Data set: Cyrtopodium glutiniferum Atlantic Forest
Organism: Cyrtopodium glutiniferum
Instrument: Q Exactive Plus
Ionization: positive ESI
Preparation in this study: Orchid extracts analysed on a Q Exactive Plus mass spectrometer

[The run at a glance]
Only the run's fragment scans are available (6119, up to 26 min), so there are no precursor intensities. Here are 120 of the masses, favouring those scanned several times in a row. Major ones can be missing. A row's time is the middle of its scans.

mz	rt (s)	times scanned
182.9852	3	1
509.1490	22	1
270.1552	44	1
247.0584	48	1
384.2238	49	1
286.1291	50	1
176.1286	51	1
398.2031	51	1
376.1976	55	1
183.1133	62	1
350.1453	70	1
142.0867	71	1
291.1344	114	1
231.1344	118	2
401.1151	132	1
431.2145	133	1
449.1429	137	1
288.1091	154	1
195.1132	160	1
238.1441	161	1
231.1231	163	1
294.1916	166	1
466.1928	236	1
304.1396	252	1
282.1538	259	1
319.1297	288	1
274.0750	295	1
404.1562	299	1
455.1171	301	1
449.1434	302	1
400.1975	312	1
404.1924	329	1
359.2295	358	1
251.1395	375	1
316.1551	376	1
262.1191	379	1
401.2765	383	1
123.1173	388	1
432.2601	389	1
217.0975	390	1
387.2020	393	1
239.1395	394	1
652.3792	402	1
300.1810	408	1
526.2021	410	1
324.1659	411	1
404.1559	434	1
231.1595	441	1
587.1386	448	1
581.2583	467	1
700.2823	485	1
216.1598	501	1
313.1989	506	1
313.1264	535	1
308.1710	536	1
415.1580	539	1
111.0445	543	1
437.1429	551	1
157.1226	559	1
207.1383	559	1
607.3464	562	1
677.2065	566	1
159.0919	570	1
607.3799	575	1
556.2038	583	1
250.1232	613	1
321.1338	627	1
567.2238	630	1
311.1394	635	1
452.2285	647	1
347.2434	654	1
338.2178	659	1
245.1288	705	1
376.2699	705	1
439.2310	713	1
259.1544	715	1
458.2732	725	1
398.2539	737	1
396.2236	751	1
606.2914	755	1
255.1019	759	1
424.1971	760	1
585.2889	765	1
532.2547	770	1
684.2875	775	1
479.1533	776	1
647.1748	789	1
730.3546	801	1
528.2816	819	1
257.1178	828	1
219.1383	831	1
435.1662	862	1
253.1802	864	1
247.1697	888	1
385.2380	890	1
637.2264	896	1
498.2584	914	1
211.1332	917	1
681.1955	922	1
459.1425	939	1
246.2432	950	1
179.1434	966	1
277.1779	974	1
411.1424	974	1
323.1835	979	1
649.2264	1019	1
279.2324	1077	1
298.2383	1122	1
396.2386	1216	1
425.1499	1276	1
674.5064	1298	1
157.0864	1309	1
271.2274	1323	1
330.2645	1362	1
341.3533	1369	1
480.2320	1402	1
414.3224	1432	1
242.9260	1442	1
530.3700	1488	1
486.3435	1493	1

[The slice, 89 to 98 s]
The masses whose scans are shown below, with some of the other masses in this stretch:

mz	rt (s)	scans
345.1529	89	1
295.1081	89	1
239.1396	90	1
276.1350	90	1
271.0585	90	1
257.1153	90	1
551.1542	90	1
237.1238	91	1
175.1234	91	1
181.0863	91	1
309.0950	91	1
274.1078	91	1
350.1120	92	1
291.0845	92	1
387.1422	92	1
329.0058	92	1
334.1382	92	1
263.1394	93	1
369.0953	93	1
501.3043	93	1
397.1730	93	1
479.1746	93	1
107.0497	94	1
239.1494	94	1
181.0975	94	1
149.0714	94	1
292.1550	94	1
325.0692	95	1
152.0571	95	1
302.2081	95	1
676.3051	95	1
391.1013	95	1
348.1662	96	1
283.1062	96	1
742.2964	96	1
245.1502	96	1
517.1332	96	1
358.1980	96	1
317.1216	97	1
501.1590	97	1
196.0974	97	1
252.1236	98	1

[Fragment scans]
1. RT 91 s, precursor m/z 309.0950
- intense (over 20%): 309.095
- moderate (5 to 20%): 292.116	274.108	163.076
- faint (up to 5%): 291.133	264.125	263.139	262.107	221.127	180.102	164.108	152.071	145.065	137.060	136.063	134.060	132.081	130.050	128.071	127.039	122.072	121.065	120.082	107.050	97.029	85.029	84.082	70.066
Fragments with one fitting formula: 145.065 C10H9O+, 136.063 C5H6N5+, 134.060 C8H8NO+, 132.081 C9H10N+, 127.039 C6H7O3+, 122.072 C6H8N3+, 121.065 C8H9O+, 120.082 C8H10N+, 107.050 C7H7O+, 97.029 C5H5O2+, 85.029 C4H5O2+, 84.082 C5H10N+.

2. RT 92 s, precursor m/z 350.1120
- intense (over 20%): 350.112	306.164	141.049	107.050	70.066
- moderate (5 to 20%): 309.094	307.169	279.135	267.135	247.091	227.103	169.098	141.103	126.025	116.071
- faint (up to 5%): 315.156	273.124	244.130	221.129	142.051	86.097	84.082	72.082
Fragments with one fitting formula: 169.098 C8H13N2O2+, 141.103 C7H13N2O+, 116.071 C5H10NO2+, 107.050 C7H7O+, 84.082 C5H10N+, 70.066 C4H8N+.

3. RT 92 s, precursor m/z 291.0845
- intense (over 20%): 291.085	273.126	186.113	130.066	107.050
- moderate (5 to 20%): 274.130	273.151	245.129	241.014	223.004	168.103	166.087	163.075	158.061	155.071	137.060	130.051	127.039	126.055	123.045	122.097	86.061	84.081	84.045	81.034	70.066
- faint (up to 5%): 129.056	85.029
Fragments with one fitting formula: 130.066 C9H8N+, 130.051 C5H8NO3+, 127.039 C6H7O3+, 126.055 C6H8NO2+, 123.045 C7H7O2+, 107.050 C7H7O+, 86.061 C4H8NO+, 84.081 C5H10N+, 84.045 C4H6NO+, 81.034 C5H5O+, 70.066 C4H8N+.

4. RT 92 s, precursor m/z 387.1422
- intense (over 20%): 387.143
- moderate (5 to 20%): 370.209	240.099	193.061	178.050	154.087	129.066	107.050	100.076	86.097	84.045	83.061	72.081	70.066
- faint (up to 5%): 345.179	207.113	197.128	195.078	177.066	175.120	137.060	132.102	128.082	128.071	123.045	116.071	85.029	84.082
Fragments with one fitting formula: 154.087 C8H12NO2+, 132.102 C6H14NO2+, 129.066 C5H9N2O2+, 128.071 C6H10NO2+, 123.045 C7H7O2+, 107.050 C7H7O+, 100.076 C5H10NO+, 86.097 C5H12N+, 85.029 C4H5O2+, 84.082 C5H10N+, 84.045 C4H6NO+, 83.061 C4H7N2+, 72.081 C4H10N+, 70.066 C4H8N+. Ranked ion formulas (unconfirmed): C17H19N6O5+, score 0.34.

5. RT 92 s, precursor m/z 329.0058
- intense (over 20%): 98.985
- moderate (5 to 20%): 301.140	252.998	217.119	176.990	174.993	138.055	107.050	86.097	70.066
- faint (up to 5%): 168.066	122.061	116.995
Fragments with one fitting formula: 107.050 C7H7O+, 86.097 C5H12N+, 70.066 C4H8N+.

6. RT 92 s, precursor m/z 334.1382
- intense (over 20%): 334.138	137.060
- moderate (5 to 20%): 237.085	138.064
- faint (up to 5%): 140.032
Best ion formula, uncertain: C14H21N3NaO5+.
Annotated peaks:
  137.060 C8H9O2+
  140.032 C4H7NNaO3+
  237.085 C9H14N2NaO4+ (C5H7NO lost)
  334.138 precursor

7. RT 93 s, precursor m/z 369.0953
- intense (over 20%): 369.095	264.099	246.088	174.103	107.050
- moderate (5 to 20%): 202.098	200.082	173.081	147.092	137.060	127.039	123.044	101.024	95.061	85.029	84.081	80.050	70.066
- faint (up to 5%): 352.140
Fragments with one fitting formula: 174.103 C10H12N3+, 127.039 C6H7O3+, 107.050 C7H7O+, 101.024 C4H5O3+, 95.061 C5H7N2+, 85.029 C4H5O2+, 84.081 C5H10N+, 80.050 C5H6N+, 70.066 C4H8N+.

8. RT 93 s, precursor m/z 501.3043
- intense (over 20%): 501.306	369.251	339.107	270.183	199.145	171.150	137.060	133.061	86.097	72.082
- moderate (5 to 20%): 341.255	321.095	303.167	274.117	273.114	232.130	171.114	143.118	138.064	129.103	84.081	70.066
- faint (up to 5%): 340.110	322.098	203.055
Fragments with one fitting formula: 171.150 C9H19N2O+, 171.114 C8H15N2O2+, 143.118 C7H15N2O+, 129.103 C6H13N2O+, 86.097 C5H12N+, 84.081 C5H10N+, 72.082 C4H10N+, 70.066 C4H8N+. Ranked ion formulas (unconfirmed): C22H41N6O7+, score 0.18.

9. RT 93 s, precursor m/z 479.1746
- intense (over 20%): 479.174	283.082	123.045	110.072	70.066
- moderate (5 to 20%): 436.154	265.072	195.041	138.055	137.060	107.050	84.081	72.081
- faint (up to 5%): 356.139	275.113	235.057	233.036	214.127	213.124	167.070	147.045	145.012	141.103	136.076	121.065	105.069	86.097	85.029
Fragments with one fitting formula: 141.103 C7H13N2O+, 136.076 C8H10NO+, 123.045 C7H7O2+, 121.065 C8H9O+, 110.072 C5H8N3+, 107.050 C7H7O+, 86.097 C5H12N+, 85.029 C4H5O2+, 84.081 C5H10N+, 72.081 C4H10N+, 70.066 C4H8N+. Ranked ion formulas (unconfirmed): C16H27N6O11+, score 0.13.

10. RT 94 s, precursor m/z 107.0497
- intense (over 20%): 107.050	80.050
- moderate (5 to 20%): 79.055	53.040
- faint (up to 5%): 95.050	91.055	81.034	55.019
Composition C7H7O+; not identified further.

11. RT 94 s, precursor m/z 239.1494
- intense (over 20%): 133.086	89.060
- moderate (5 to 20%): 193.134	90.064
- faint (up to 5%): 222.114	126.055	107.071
[M+H]+ of C10H22O6; best candidate, uncertain: pentaethylene glycol, OCCOCCOCCOCCOCCO. Likely class: Organooxygen compounds.
Candidates for C10H22O6 [M+H]+, with the chance of each:
  0.52 pentaethylene glycol, OCCOCCOCCOCCOCCO
  0.48 none of these
Annotated peaks:
  89.060 C4H9O2+
  107.071 C4H11O3+
  133.086 C6H13O3+

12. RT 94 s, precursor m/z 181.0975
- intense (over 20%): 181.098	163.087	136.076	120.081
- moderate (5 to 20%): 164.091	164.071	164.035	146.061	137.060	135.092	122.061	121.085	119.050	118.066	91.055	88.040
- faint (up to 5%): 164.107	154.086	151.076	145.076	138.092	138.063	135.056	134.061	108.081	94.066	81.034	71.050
Composition C9H13N2O2+; not identified further.
Annotated peaks:
  71.050 C4H7O+
  81.034 C5H5O+
  88.040 C3H6NO2+ (C6H7N lost)
  91.055 C7H7+ (C2H6N2O2 lost)
  94.066 C6H8N+ (C3H5NO2 lost)
  108.081 C7H10N+ (C2H3NO2 lost)
  118.066 C8H8N+ (CH5NO2 lost)
  119.050 C8H7O+ (CH6N2O lost)
  120.081 C8H10N+ (CH3NO2 lost)
  122.061 C7H8NO+ (C2H5NO lost)
  134.061 C8H8NO+ (CH5NO lost)
  135.056 C7H7N2O+ (C2H6O lost)
  135.092 C8H11N2+ (CH2O2 lost)
  136.076 C8H10NO+ (CH3NO lost)
  137.060 C8H9O2+ (CH4N2 lost)
  138.092 C8H12NO+ (HNCO lost)
  145.076 C9H9N2+ (2 H2O lost)
  146.061 C9H8NO+ (H2O + NH3 lost)
  154.086 C8H12NO2+ (HCN lost)
  163.087 C9H11N2O+ (H2O lost)
  164.071 C9H10NO2+ (NH3 lost)
  181.098 precursor

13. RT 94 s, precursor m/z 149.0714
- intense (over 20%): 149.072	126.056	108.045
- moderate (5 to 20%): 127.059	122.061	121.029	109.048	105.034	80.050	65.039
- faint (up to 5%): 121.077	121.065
Best ion formula, uncertain: C8H9N2O+.

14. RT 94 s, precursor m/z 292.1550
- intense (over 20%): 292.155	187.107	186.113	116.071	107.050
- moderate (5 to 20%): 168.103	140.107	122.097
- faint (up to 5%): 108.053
C16H22NO4+; most likely C16H21NO4 as [M+H]+. No structure assigned. Likely class: Carboxylic acids and derivatives.
Annotated peaks:
  107.050 C7H7O+
  116.071 C5H10NO2+
  122.097 C8H12N+
  140.107 C8H14NO+
  168.103 C9H14NO2+
  186.113 C9H16NO3+
  292.155 precursor

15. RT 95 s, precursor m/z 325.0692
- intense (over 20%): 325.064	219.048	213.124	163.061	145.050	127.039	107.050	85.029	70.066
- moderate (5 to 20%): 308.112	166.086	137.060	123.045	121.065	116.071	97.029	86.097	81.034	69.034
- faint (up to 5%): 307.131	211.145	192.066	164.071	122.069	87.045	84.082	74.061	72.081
Fragments with one fitting formula: 145.050 C6H9O4+, 127.039 C6H7O3+, 123.045 C7H7O2+, 121.065 C8H9O+, 116.071 C5H10NO2+, 107.050 C7H7O+, 97.029 C5H5O2+, 87.045 C4H7O2+, 86.097 C5H12N+, 85.029 C4H5O2+, 84.082 C5H10N+, 81.034 C5H5O+, 74.061 C3H8NO+, 72.081 C4H10N+, 70.066 C4H8N+, 69.034 C4H5O+.

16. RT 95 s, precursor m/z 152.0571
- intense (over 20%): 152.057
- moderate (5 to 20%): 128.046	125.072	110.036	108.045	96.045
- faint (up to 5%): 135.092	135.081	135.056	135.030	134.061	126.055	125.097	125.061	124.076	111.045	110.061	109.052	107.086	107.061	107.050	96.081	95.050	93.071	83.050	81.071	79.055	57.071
Composition C5H6N5O+; not identified further.

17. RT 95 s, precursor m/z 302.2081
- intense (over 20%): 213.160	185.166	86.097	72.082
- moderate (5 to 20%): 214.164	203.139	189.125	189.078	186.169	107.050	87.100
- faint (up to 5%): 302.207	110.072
[M+H]+ of C14H27N3O4; a weak lead is Ile-Val-Ala, CCC(C)C(N)C(=O)NC(C(=O)NC(C)C(=O)O)C(C)C or something close to it.
Candidates for C14H27N3O4 [M+H]+, with the chance of each:
  0.12 Ile-Val-Ala, CCC(C)C(N)C(=O)NC(C(=O)NC(C)C(=O)O)C(C)C
  0.04 Val-Ile-Ala, CCC(C)C(NC(=O)C(N)C(C)C)C(=O)NC(C)C(=O)O
  0.03 Leu-Val-Ala, CC(C)CC(N)C(=O)NC(C(=O)NC(C)C(=O)O)C(C)C
  0.81 none of these
Annotated peaks:
  72.082 C4H10N+
  86.097 C5H12N+
  107.050 C7H7O+
  110.072 C5H8N3+
  185.166 C10H21N2O+
  189.125 C8H17N2O3+
  203.139 C9H19N2O3+ (C5H9NO lost)
  213.160 C11H21N2O2+ (C3H7NO2 lost)
  302.207 precursor

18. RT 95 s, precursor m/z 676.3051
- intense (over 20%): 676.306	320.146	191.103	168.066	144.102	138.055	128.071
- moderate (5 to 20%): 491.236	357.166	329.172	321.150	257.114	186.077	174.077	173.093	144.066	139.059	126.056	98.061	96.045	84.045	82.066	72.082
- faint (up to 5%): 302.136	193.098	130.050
C28H46N5O14+; most likely C28H45N5O14 as [M+H]+. No structure assigned.
Candidates for C28H45N5O14 [M+H]+, with the chance of each:
  0.12 CC(=O)NC1C2OCC(O2)C(O)C1OC(C)C(=O)NC(C(=O)NC(CCC(=O)NC(CCCC(N)C(=O)O)C(=O)O)C(=O)O)C(C)C (in silico)
  0.88 none of these
Annotated peaks:
  72.082 C4H10N+
  82.066 C5H8N+
  84.045 C4H6NO+
  96.045 C5H6NO+
  98.061 C5H8NO+
  126.056 C6H8NO2+
  128.071 C6H10NO2+
  130.050 C5H8NO3+
  138.055 C7H8NO2+
  144.066 C6H10NO3+
  144.102 C7H14NO2+
  168.066 C8H10NO3+
  173.093 C7H13N2O3+
  174.077 C7H12NO4+
  186.077 C8H12NO4+
  191.103 C7H15N2O4+
  193.098 C10H13N2O2+
  257.114 C11H17N2O5+
  302.136 C12H20N3O6+
  320.146 C12H22N3O7+
  329.172 C15H25N2O6+
  676.306 precursor

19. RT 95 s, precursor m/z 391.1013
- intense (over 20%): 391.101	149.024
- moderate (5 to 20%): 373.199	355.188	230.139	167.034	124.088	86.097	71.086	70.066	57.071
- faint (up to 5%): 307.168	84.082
Fragments with one fitting formula: 149.024 C8H5O3+, 124.088 C6H10N3+, 86.097 C5H12N+, 71.086 C5H11+, 70.066 C4H8N+. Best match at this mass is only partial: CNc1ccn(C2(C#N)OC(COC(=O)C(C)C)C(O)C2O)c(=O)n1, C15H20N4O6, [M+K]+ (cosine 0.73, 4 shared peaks).

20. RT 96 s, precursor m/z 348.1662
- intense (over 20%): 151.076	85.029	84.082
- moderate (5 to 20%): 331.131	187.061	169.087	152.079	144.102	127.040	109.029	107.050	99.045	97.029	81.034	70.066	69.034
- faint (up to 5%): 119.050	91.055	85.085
Composition C15H26NO8+; not identified further.
Annotated peaks:
  69.034 C4H5O+
  81.034 C5H5O+
  85.029 C4H5O2+
  91.055 C7H7+
  97.029 C5H5O2+
  99.045 C5H7O2+
  107.050 C7H7O+
  109.029 C6H5O2+
  119.050 C8H7O+
  127.040 C6H7O3+
  151.076 C9H11O2+
  169.087 C9H13O3+
  187.061 C8H11O5+

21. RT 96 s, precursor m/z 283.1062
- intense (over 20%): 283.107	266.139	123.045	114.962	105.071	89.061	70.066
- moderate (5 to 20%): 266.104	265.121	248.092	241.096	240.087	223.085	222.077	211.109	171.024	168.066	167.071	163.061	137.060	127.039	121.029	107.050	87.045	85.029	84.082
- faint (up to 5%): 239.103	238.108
Best ion formula, uncertain: C14H16N2NaO3+. The call may need more than this one scan.
Candidates for C14H16N2O3 [M+Na]+, with the chance of each:
  0.22 cyclo(tyrosyl-prolyl), O=C1NC(Cc2ccc(O)cc2)C(=O)N2CCCC12
  0.07 cyclo(Phe-4-Hyp), O=C1C(Cc2ccccc2)N=C(O)C2CC(O)CN12
  0.71 none of these
Annotated peaks:
  70.066 C4H8N+
  84.082 C5H10N+
  85.029 C4H5O2+
  87.045 C4H7O2+
  105.071 C8H9+
  107.050 C7H7O+
  121.029 C7H5O2+
  123.045 C7H7O2+
  127.039 C6H7O3+
  137.060 C8H9O2+
  167.071 C9H11O3+
  168.066 C8H10NO3+
  211.109 C10H15N2O3+ (C4HNa lost)
  222.077 C12H11N2NaO+•
  223.085 C12H12N2NaO+ (C2H4O2 lost)
  241.096 C12H14N2NaO2+ (C2H2O lost)
  266.104 C14H15N2NaO2+•
  283.107 precursor

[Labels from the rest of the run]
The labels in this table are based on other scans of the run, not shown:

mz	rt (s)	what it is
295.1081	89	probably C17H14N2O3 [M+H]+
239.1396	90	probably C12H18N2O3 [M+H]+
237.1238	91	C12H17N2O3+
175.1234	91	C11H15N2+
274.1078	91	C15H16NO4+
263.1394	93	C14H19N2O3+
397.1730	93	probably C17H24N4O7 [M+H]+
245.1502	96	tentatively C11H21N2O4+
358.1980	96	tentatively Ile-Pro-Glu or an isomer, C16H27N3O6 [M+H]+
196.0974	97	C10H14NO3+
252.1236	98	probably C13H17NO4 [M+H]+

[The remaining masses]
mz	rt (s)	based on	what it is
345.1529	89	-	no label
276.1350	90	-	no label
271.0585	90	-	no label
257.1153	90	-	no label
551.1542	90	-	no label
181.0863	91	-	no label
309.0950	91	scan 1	no label
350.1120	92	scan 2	no label
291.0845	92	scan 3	no label
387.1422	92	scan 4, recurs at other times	no label (perhaps background, or a peak's tail)
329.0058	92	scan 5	no label
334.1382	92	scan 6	tentatively C14H21N3NaO5+
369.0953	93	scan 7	no label
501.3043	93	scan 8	no label
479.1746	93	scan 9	no label
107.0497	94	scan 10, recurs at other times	probably C7H7O+ (perhaps background, or a peak's tail)
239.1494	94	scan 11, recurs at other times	tentatively pentaethylene glycol, C10H22O6 [M+H]+, usually a lab contaminant (perhaps background, or a peak's tail)
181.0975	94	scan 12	C9H13N2O2+
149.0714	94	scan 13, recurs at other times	tentatively C8H9N2O+ (perhaps background, or a peak's tail)
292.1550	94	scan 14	probably C16H21NO4 [M+H]+
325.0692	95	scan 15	no label
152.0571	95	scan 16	probably C5H6N5O+
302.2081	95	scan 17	tentatively Ile-Val-Ala or an isomer, C14H27N3O4 [M+H]+
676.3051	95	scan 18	probably C28H45N5O14 [M+H]+
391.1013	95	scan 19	no label
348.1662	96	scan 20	C15H26NO8+
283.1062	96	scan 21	tentatively C14H16N2NaO3+
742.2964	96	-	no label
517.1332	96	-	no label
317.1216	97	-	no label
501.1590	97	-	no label